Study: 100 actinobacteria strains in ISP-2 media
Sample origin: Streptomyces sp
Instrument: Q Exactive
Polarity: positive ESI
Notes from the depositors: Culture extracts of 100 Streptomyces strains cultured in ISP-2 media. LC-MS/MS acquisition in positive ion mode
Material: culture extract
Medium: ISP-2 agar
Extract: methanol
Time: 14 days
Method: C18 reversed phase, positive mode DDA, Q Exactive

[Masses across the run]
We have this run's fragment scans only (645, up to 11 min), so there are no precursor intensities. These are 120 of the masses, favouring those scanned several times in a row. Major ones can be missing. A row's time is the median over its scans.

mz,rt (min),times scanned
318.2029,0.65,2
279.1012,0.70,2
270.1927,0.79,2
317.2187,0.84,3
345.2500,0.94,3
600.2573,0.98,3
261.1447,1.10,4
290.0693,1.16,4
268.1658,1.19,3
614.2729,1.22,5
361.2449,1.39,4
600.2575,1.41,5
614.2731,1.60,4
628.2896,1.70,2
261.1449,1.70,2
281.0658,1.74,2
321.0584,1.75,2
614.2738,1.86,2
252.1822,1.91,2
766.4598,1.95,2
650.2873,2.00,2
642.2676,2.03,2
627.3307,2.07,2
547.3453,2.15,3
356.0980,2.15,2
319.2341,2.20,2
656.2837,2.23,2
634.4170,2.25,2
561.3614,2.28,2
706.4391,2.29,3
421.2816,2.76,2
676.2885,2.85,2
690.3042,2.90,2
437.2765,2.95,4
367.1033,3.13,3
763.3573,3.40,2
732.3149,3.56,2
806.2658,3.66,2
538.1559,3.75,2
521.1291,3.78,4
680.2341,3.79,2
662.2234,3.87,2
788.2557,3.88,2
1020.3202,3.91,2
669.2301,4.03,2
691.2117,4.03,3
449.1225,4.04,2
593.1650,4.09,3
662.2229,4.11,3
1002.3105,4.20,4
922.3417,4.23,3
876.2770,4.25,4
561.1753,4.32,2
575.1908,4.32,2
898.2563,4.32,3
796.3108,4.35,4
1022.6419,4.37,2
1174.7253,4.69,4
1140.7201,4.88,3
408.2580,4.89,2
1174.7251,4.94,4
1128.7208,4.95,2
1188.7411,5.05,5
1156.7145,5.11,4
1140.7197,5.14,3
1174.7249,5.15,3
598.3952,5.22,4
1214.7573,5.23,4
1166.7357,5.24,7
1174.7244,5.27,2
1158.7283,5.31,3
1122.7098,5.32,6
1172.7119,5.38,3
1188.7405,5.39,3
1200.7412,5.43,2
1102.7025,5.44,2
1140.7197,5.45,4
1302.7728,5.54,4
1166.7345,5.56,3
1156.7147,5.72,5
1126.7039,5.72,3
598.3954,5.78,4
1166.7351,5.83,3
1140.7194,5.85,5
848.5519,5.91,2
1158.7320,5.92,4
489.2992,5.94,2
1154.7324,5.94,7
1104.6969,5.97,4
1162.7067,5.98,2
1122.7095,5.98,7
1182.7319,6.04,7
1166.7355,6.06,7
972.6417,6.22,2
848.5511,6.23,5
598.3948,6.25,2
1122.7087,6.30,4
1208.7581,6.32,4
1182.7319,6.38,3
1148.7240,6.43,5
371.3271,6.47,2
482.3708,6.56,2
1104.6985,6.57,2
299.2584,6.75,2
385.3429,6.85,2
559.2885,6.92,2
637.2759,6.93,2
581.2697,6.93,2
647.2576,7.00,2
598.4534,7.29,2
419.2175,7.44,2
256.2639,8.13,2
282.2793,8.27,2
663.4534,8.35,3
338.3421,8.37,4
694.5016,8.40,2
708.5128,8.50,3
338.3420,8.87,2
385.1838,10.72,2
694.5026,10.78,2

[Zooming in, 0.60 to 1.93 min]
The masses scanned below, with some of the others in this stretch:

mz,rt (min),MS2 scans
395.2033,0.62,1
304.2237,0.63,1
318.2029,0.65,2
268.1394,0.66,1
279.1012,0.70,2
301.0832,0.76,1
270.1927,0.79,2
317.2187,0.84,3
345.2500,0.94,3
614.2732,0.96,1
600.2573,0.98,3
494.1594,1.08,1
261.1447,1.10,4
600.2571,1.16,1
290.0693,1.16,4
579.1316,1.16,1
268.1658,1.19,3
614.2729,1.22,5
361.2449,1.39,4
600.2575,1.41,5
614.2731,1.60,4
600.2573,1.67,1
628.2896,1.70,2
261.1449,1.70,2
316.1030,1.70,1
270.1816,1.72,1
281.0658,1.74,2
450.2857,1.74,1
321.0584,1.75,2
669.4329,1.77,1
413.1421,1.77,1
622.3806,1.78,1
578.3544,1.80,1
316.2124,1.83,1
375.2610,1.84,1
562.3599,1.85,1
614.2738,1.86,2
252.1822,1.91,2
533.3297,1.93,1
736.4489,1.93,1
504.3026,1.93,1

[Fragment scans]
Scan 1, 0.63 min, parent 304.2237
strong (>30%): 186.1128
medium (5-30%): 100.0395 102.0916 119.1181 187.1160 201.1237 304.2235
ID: By mass alone: 119.1181 C5H15N2O+, 102.0916 C5H12NO+, 100.0395 C4H6NO2+. Tentative formulas, best first: C14H30N3O4+ 0.42. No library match.

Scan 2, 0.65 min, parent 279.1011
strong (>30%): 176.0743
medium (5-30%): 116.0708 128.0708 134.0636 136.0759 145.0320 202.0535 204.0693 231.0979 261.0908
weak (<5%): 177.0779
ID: C10H19N2O5S+; most likely C10H18N2O5S as [M+H]+. No structure assigned. Estimated probability 1.00. Likely class: Carboxylic acids and derivatives.
Peak formulas, by exact mass:
  261.0908 C10H17N2O4S+ (loss of H2O)
  231.0979 C9H15N2O5+ (loss of CH4S)
  204.0693 C8H14NO3S+ (loss of C2H5NO2)
  202.0535 C8H12NO3S+ (loss of C2H7NO2)
  176.0743 C7H14NO2S+
  145.0320 C6H9O2S+
  136.0759 C8H10NO+
  134.0636 C5H12NOS+
  128.0708 C6H10NO2+
  116.0708 C5H10NO2+

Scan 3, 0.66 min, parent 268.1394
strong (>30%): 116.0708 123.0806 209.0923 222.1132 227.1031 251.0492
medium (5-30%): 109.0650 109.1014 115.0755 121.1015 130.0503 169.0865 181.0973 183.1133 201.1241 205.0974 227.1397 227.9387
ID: By mass alone: 116.0708 C5H10NO2+, 115.0755 C6H11O2+. Formula: undetermined. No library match.

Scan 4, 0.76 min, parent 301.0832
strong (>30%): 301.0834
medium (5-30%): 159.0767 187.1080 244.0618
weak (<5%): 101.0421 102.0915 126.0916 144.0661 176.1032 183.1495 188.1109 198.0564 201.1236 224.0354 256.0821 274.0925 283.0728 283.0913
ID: Comes out with scan 2, and together they fit one molecule, C10H18N2O5S, as [M+H]+ there and [M+Na]+ here. So this ion is probably C10H18N2NaO5S+.
Peak formulas, by exact mass:
  301.0834 precursor
  283.0728 C10H16N2NaO4S+ (loss of H2O)
  244.0618 C8H15NNaO4S+ (loss of C2H3NO)
  224.0354 C8H11NNaO3S+ (loss of C2H7NO2)
  201.1236 C9H17N2O3+ (loss of CHNaO2S)
  198.0564 C7H13NNaO2S+
  187.1080 C8H15N2O3+
  159.0767 C6H11N2O3+
  144.0661 C6H10NO3+
  126.0916 C7H12NO+
  102.0915 C5H12NO+
  101.0421 C5H9S+

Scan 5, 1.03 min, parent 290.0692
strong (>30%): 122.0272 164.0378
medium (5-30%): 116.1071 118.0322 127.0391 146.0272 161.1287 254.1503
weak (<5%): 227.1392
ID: C11H16NO6S+; most likely C11H15NO6S as [M+H]+. No structure assigned. Estimated probability 0.94.
Peak formulas, by exact mass:
  164.0378 C5H10NO3S+
  146.0272 C5H8NO2S+
  127.0391 C6H7O3+
  122.0272 C3H8NO2S+
  118.0322 C4H8NOS+
Candidates for C11H15NO6S [M+H]+, with the chance of each:
  CC(=O)NC(CSC1CC(=O)CC1C(=O)O)C(=O)O (in silico), p=12%
  CC(=O)NC(CSCC1C(=O)CC1C(=O)O)C(=O)O, p=6%
  CC(=O)NC(CSC(C=CC=O)CC(=O)O)C(=O)O (in silico), p=3%
  none of these, p=79%

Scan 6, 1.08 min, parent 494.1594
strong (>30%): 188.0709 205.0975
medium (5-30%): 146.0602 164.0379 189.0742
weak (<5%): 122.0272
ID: Tentative formulas, best first: C22H28N3O8S+ 0.20. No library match.

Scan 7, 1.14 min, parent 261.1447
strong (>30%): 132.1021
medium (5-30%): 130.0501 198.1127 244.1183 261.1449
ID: [M+H]+ of C11H20N2O5; a weak lead is gamma-Glutamylleucine, CC(C)CC(NC(=O)CCC(N)C(=O)O)C(=O)O or something close to it. Estimated probability 0.67. Likely class: Carboxylic acids and derivatives.
Peak formulas, by exact mass:
  261.1449 precursor
  244.1183 C11H18NO5+ (loss of NH3)
  198.1127 C10H16NO3+ (loss of CH5NO2)
  132.1021 C6H14NO2+
  130.0501 C5H8NO3+

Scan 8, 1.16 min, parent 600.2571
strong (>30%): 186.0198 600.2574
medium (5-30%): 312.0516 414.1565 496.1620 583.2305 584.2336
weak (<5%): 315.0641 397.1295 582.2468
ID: Mass differences fit NH3 to 583.2305. Formula: undetermined. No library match.

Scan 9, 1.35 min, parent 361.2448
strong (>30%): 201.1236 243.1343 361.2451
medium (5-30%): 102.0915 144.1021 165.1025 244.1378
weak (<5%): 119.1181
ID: [M+H]+ of C16H32N4O5, probably CC(=O)N(O)CCCCCNC(=O)CCC(=O)N(O)CCCCCN. Estimated probability 0.76. Likely class: Fatty Acyls.
Peak formulas, by exact mass:
  361.2451 precursor
  243.1343 C11H19N2O4+
  201.1236 C9H17N2O3+
  165.1025 C9H13N2O+
  144.1021 C7H14NO2+
  102.0915 C5H12NO+
Candidates for C16H32N4O5 [M+H]+, with the chance of each:
  CC(=O)N(O)CCCCCNC(=O)CCC(=O)N(O)CCCCCN, p=76%
  none of these, p=24%

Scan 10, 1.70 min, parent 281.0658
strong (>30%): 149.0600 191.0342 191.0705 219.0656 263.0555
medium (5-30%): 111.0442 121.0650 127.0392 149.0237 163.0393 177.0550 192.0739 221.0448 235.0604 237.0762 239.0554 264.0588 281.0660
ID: Ion formula C13H13O7+; adduct and structure open. Estimated probability 0.99.
Peak formulas, by exact mass:
  281.0660 precursor
  263.0555 C13H11O6+ (loss of H2O)
  239.0554 C11H11O6+ (loss of C2H2O)
  237.0762 C12H13O5+ (loss of CO2)
  235.0604 C12H11O5+ (loss of CH2O2)
  221.0448 C11H9O5+ (loss of C2H4O2)
  219.0656 C12H11O4+ (loss of CH2O3)
  191.0705 C11H11O3+ (loss of C2H2O4)
  191.0342 C10H7O4+ (loss of C3H6O3)
  177.0550 C10H9O3+
  163.0393 C9H7O3+
  149.0600 C9H9O2+
  149.0237 C8H5O3+
  127.0392 C6H7O3+
  121.0650 C8H9O+
  111.0442 C6H7O2+

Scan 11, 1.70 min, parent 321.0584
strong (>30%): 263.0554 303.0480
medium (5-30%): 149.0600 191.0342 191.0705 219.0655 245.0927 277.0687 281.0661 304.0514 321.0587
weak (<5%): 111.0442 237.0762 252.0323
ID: C13H14NaO8+; most likely C13H14O8 as [M+Na]+. No structure assigned. Estimated probability 0.94.
Peak formulas, by exact mass:
  321.0587 precursor
  303.0480 C13H12NaO7+ (loss of H2O)
  281.0661 C13H13O7+ (loss of HNaO)
  277.0687 C12H14NaO6+ (loss of CO2)
  263.0554 C13H11O6+
  237.0762 C12H13O5+ (loss of CHNaO3)
  219.0655 C12H11O4+
  191.0705 C11H11O3+
  191.0342 C10H7O4+
  149.0600 C9H9O2+

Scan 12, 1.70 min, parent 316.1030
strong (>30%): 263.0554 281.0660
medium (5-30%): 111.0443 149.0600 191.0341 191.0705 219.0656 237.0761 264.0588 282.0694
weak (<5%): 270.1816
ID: Comes out with scan 11, and the two masses fit one molecule, C13H14O8, as [M+Na]+ there and [M+NH4]+ here. So this ion is probably C13H18NO8+.
Peak formulas, by exact mass:
  281.0660 C13H13O7+ (loss of H2O + NH3)
  263.0554 C13H11O6+ (loss of 2 H2O + NH3)
  237.0761 C12H13O5+ (loss of CH5NO3)
  219.0656 C12H11O4+
  191.0705 C11H11O3+
  191.0341 C10H7O4+
  149.0600 C9H9O2+
  111.0443 C6H7O2+

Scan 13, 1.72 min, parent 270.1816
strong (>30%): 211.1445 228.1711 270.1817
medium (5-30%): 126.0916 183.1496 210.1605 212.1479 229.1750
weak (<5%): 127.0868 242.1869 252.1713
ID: C13H24N3O3+; most likely C13H23N3O3 as [M+H]+. No structure assigned. Estimated probability 0.87. Likely class: Carboxylic acids and derivatives.
Peak formulas, by exact mass:
  270.1817 precursor
  242.1869 C12H24N3O2+ (loss of CO)
  228.1711 C11H22N3O2+ (loss of C2H2O)
  211.1445 C11H19N2O2+ (loss of C2H5NO)
  210.1605 C11H20N3O+ (loss of C2H4O2)
  183.1496 C10H19N2O+ (loss of C3H5NO2)
  126.0916 C7H12NO+
Candidates for C13H23N3O3 [M+H]+, with the chance of each:
  CC(=O)NCCCCC1NC(=O)C(C(C)C)NC1=O (in silico), p=16%
  none of these, p=84%

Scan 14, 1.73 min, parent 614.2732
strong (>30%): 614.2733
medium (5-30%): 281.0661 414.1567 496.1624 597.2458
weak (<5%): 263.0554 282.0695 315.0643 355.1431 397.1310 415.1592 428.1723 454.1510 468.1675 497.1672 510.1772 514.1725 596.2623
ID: Mass differences fit NH3 to 597.2458, H2O to 596.2623. Tentative formulas, best first: C31H40N3O10+ 0.09. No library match.

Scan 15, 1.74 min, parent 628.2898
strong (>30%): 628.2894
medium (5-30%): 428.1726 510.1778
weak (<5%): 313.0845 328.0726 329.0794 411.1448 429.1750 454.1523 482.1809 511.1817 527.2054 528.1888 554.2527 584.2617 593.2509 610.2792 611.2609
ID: Mass differences fit H2O to 610.2792. Tentative formulas, best first: C32H42N3O10+ 0.11. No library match.

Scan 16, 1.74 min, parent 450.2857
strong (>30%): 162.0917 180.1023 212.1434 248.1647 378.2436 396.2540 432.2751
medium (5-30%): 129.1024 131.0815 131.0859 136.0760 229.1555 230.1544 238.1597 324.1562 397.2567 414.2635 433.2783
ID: C25H40NO6+; most likely C25H39NO6 as [M+H]+. No structure assigned. Estimated probability 0.76.
Peak formulas, by exact mass:
  432.2751 C25H38NO5+ (loss of H2O)
  414.2635 C25H36NO4+ (loss of 2 H2O)
  396.2540 C25H34NO3+ (loss of 3 H2O)
  378.2436 C25H32NO2+
  248.1647 C15H22NO2+
  238.1597 C17H20N+
  230.1544 C15H20NO+
  212.1434 C15H18N+
  180.1023 C10H14NO2+
  162.0917 C10H12NO+
  136.0760 C8H10NO+
  131.0859 C10H11+

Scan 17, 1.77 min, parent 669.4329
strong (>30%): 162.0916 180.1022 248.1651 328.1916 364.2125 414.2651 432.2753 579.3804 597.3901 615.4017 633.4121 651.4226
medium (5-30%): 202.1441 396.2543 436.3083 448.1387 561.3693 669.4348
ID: Mass differences fit H2O to 651.4226, 2 H2O to 633.4121, 3 H2O to 615.4017. Formula: undetermined. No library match.

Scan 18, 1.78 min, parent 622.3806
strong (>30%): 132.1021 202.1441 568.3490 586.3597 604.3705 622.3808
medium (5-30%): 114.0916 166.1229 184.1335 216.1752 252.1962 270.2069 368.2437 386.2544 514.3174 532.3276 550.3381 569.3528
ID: Mass differences fit H2O to 604.3705, 2 H2O to 586.3597, 3 H2O to 568.3490. Tentative formulas, best first: C30H56NO12+ 0.77. If right, neutral C30H55NO12, [M+H]+. Under C30H56NO12+: assigned product ions: 604.3705 C30H54NO11+, 586.3597 C30H52NO10+, 568.3490 C30H50NO9+, 550.3381 C30H48NO8+, 532.3276 C30H46NO7+, 386.2544 C20H36NO6+, 368.2437 C20H34NO5+, 270.2069 C15H28NO3+, 252.1962 C15H26NO2+, 216.1752 C15H22N+, 202.1441 C10H20NO3+, 184.1335 C10H18NO2+, 166.1229 C10H16NO+, 132.1021 C6H14NO2+, 114.0916 C6H12NO+. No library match.

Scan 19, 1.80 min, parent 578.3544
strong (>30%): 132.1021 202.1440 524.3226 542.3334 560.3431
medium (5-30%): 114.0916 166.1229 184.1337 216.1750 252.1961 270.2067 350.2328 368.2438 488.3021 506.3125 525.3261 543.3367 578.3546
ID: Tentative composition C29H48N5O7+. Estimated probability 0.58.
Peak formulas, by exact mass:
  578.3546 precursor
  560.3431 C29H46N5O6+ (loss of H2O)
  542.3334 C29H44N5O5+ (loss of 2 H2O)
  524.3226 C29H42N5O4+ (loss of 3 H2O)
  350.2328 C20H32NO4+
  270.2067 C15H28NO3+
  252.1961 C15H26NO2+
  216.1750 C15H22N+
  202.1440 C10H20NO3+
  184.1337 C10H18NO2+
  166.1229 C10H16NO+
  132.1021 C6H14NO2+
  114.0916 C6H12NO+
Candidates for C29H47N5O7 [M+H]+, with the chance of each:
  COC(=O)C(NC(=O)C(NC(=O)CCC(O)C(Cc1ccccc1)NC(=O)C(C)NC(=O)C(C)N)C(C)C)C(C)C, p=48%
  none of these, p=52%

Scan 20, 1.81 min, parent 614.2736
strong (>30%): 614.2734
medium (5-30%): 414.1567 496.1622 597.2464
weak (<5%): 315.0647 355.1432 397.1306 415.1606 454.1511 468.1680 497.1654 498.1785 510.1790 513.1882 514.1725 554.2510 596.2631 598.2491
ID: Mass differences fit NH3 to 597.2464, H2O to 596.2631, C2H4O2 to 554.2510. Tentative formulas, best first: C31H40N3O10+ 0.09. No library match.

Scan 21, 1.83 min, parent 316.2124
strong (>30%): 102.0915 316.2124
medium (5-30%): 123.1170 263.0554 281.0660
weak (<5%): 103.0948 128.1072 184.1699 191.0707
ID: C16H30NO5+; most likely C16H29NO5 as [M+H]+. No structure assigned. Estimated probability 0.87.
Peak formulas, by exact mass:
  316.2124 precursor
  123.1170 C9H15+
  102.0915 C5H12NO+
Candidates for C16H29NO5 [M+H]+, with the chance of each:
  COC(=O)CCC(=O)OCCN1C(C)(C)CC(O)CC1(C)C, p=11%
  CC1(C)CC(OC(=O)CCCC(=O)O)CC(C)(C)N1CCO (in silico), p=3%
  COC(=O)CCC(=O)OC1CC(C)(C)N(CCO)C(C)(C)C1 (in silico), p=3%
  none of these, p=83%

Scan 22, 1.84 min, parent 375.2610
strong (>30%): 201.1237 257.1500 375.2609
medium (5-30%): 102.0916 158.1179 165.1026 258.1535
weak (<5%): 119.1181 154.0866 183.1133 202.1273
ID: C17H35N4O5+; most likely C17H34N4O5 as [M+H]+. No structure assigned. Estimated probability 0.95.
Peak formulas, by exact mass:
  375.2609 precursor
  257.1500 C12H21N2O4+
  201.1237 C9H17N2O3+
  183.1133 C9H15N2O2+
  165.1026 C9H13N2O+
  158.1179 C8H16NO2+
  154.0866 C8H12NO2+
  119.1181 C5H15N2O+
  102.0916 C5H12NO+
Candidates for C17H34N4O5 [M+H]+, with the chance of each:
  CCC(=O)N(O)CCCCCNC(=O)CCC(=O)N(O)CCCCCN (in silico), p=19%
  none of these, p=81%

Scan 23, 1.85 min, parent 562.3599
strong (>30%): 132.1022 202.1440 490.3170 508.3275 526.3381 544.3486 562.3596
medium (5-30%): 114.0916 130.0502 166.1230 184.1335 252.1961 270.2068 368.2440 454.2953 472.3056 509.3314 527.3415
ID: Tentative composition C28H52NO10+. Estimated probability 0.59.
Peak formulas, by exact mass:
  562.3596 precursor
  544.3486 C28H50NO9+ (loss of H2O)
  526.3381 C28H48NO8+ (loss of 2 H2O)
  508.3275 C28H46NO7+ (loss of 3 H2O)
  490.3170 C28H44NO6+
  472.3056 C28H42NO5+
  368.2440 C20H34NO5+
  270.2068 C15H28NO3+
  252.1961 C15H26NO2+
  202.1440 C10H20NO3+
  184.1335 C10H18NO2+
  166.1230 C10H16NO+
  132.1022 C6H14NO2+
  130.0502 C5H8NO3+
  114.0916 C6H12NO+

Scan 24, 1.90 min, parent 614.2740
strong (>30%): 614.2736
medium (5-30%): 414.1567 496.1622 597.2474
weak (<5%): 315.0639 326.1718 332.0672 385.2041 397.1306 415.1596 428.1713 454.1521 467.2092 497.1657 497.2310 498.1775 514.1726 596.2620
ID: Mass differences fit NH3 to 597.2474, H2O to 596.2620. Formula: undetermined. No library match.

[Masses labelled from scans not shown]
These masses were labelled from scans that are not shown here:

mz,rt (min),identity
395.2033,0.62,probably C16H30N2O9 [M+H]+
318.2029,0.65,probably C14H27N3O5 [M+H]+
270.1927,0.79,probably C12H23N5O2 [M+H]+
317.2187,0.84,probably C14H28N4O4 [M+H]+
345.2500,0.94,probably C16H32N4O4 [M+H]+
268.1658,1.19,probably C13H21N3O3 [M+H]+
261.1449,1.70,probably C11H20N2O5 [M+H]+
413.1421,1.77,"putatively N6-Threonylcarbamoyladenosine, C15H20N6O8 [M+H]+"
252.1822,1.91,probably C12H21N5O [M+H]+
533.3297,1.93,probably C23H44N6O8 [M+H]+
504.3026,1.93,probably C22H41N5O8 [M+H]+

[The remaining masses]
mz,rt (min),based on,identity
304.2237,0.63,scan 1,not assigned
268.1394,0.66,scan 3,not assigned
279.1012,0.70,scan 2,probably C10H18N2O5S [M+H]+
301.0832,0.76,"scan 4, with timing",probably [M+Na]+ of the molecule that gives 279.1012 (C10H18N2O5S)
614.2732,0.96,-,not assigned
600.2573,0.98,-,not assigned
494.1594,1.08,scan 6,not assigned
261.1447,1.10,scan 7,"tentatively gamma-Glutamylleucine or an isomer, C11H20N2O5 [M+H]+"
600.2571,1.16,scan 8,not assigned
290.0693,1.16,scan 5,probably C11H15NO6S [M+H]+
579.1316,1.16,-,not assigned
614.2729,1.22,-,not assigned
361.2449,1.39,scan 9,"likely CC(=O)N(O)CCCCCNC(=O)CCC(=O)N(O)CCCCCN, C16H32N4O5 [M+H]+"
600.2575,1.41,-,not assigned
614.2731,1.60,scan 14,not assigned
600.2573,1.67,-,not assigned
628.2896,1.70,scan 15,not assigned
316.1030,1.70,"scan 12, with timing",probably [M+NH4]+ of the molecule that gives 321.0584 (C13H14O8)
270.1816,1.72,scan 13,probably C13H23N3O3 [M+H]+
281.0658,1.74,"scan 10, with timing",probably [M+H-H2O]+ of the molecule that gives 321.0584 (C13H14O8)
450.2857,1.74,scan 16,probably C25H39NO6 [M+H]+
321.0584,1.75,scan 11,probably C13H14O8 [M+Na]+
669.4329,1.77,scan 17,not assigned
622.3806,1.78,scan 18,not assigned
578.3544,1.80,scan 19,tentatively C29H48N5O7+
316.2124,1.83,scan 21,probably C16H29NO5 [M+H]+
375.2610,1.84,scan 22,probably C17H34N4O5 [M+H]+
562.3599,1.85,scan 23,tentatively C28H52NO10+
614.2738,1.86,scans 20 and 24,not assigned
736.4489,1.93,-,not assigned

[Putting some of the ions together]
- At 0.70 min, 2 masses probably come from one molecule, C10H18N2O5S: 279.1012 [M+H]+ and 301.0832 [M+Na]+.
- At 1.75 min, 3 masses probably come from one molecule, C13H14O8: 321.0584 [M+Na]+, 316.1030 [M+NH4]+ and 281.0658 [M+H-H2O]+.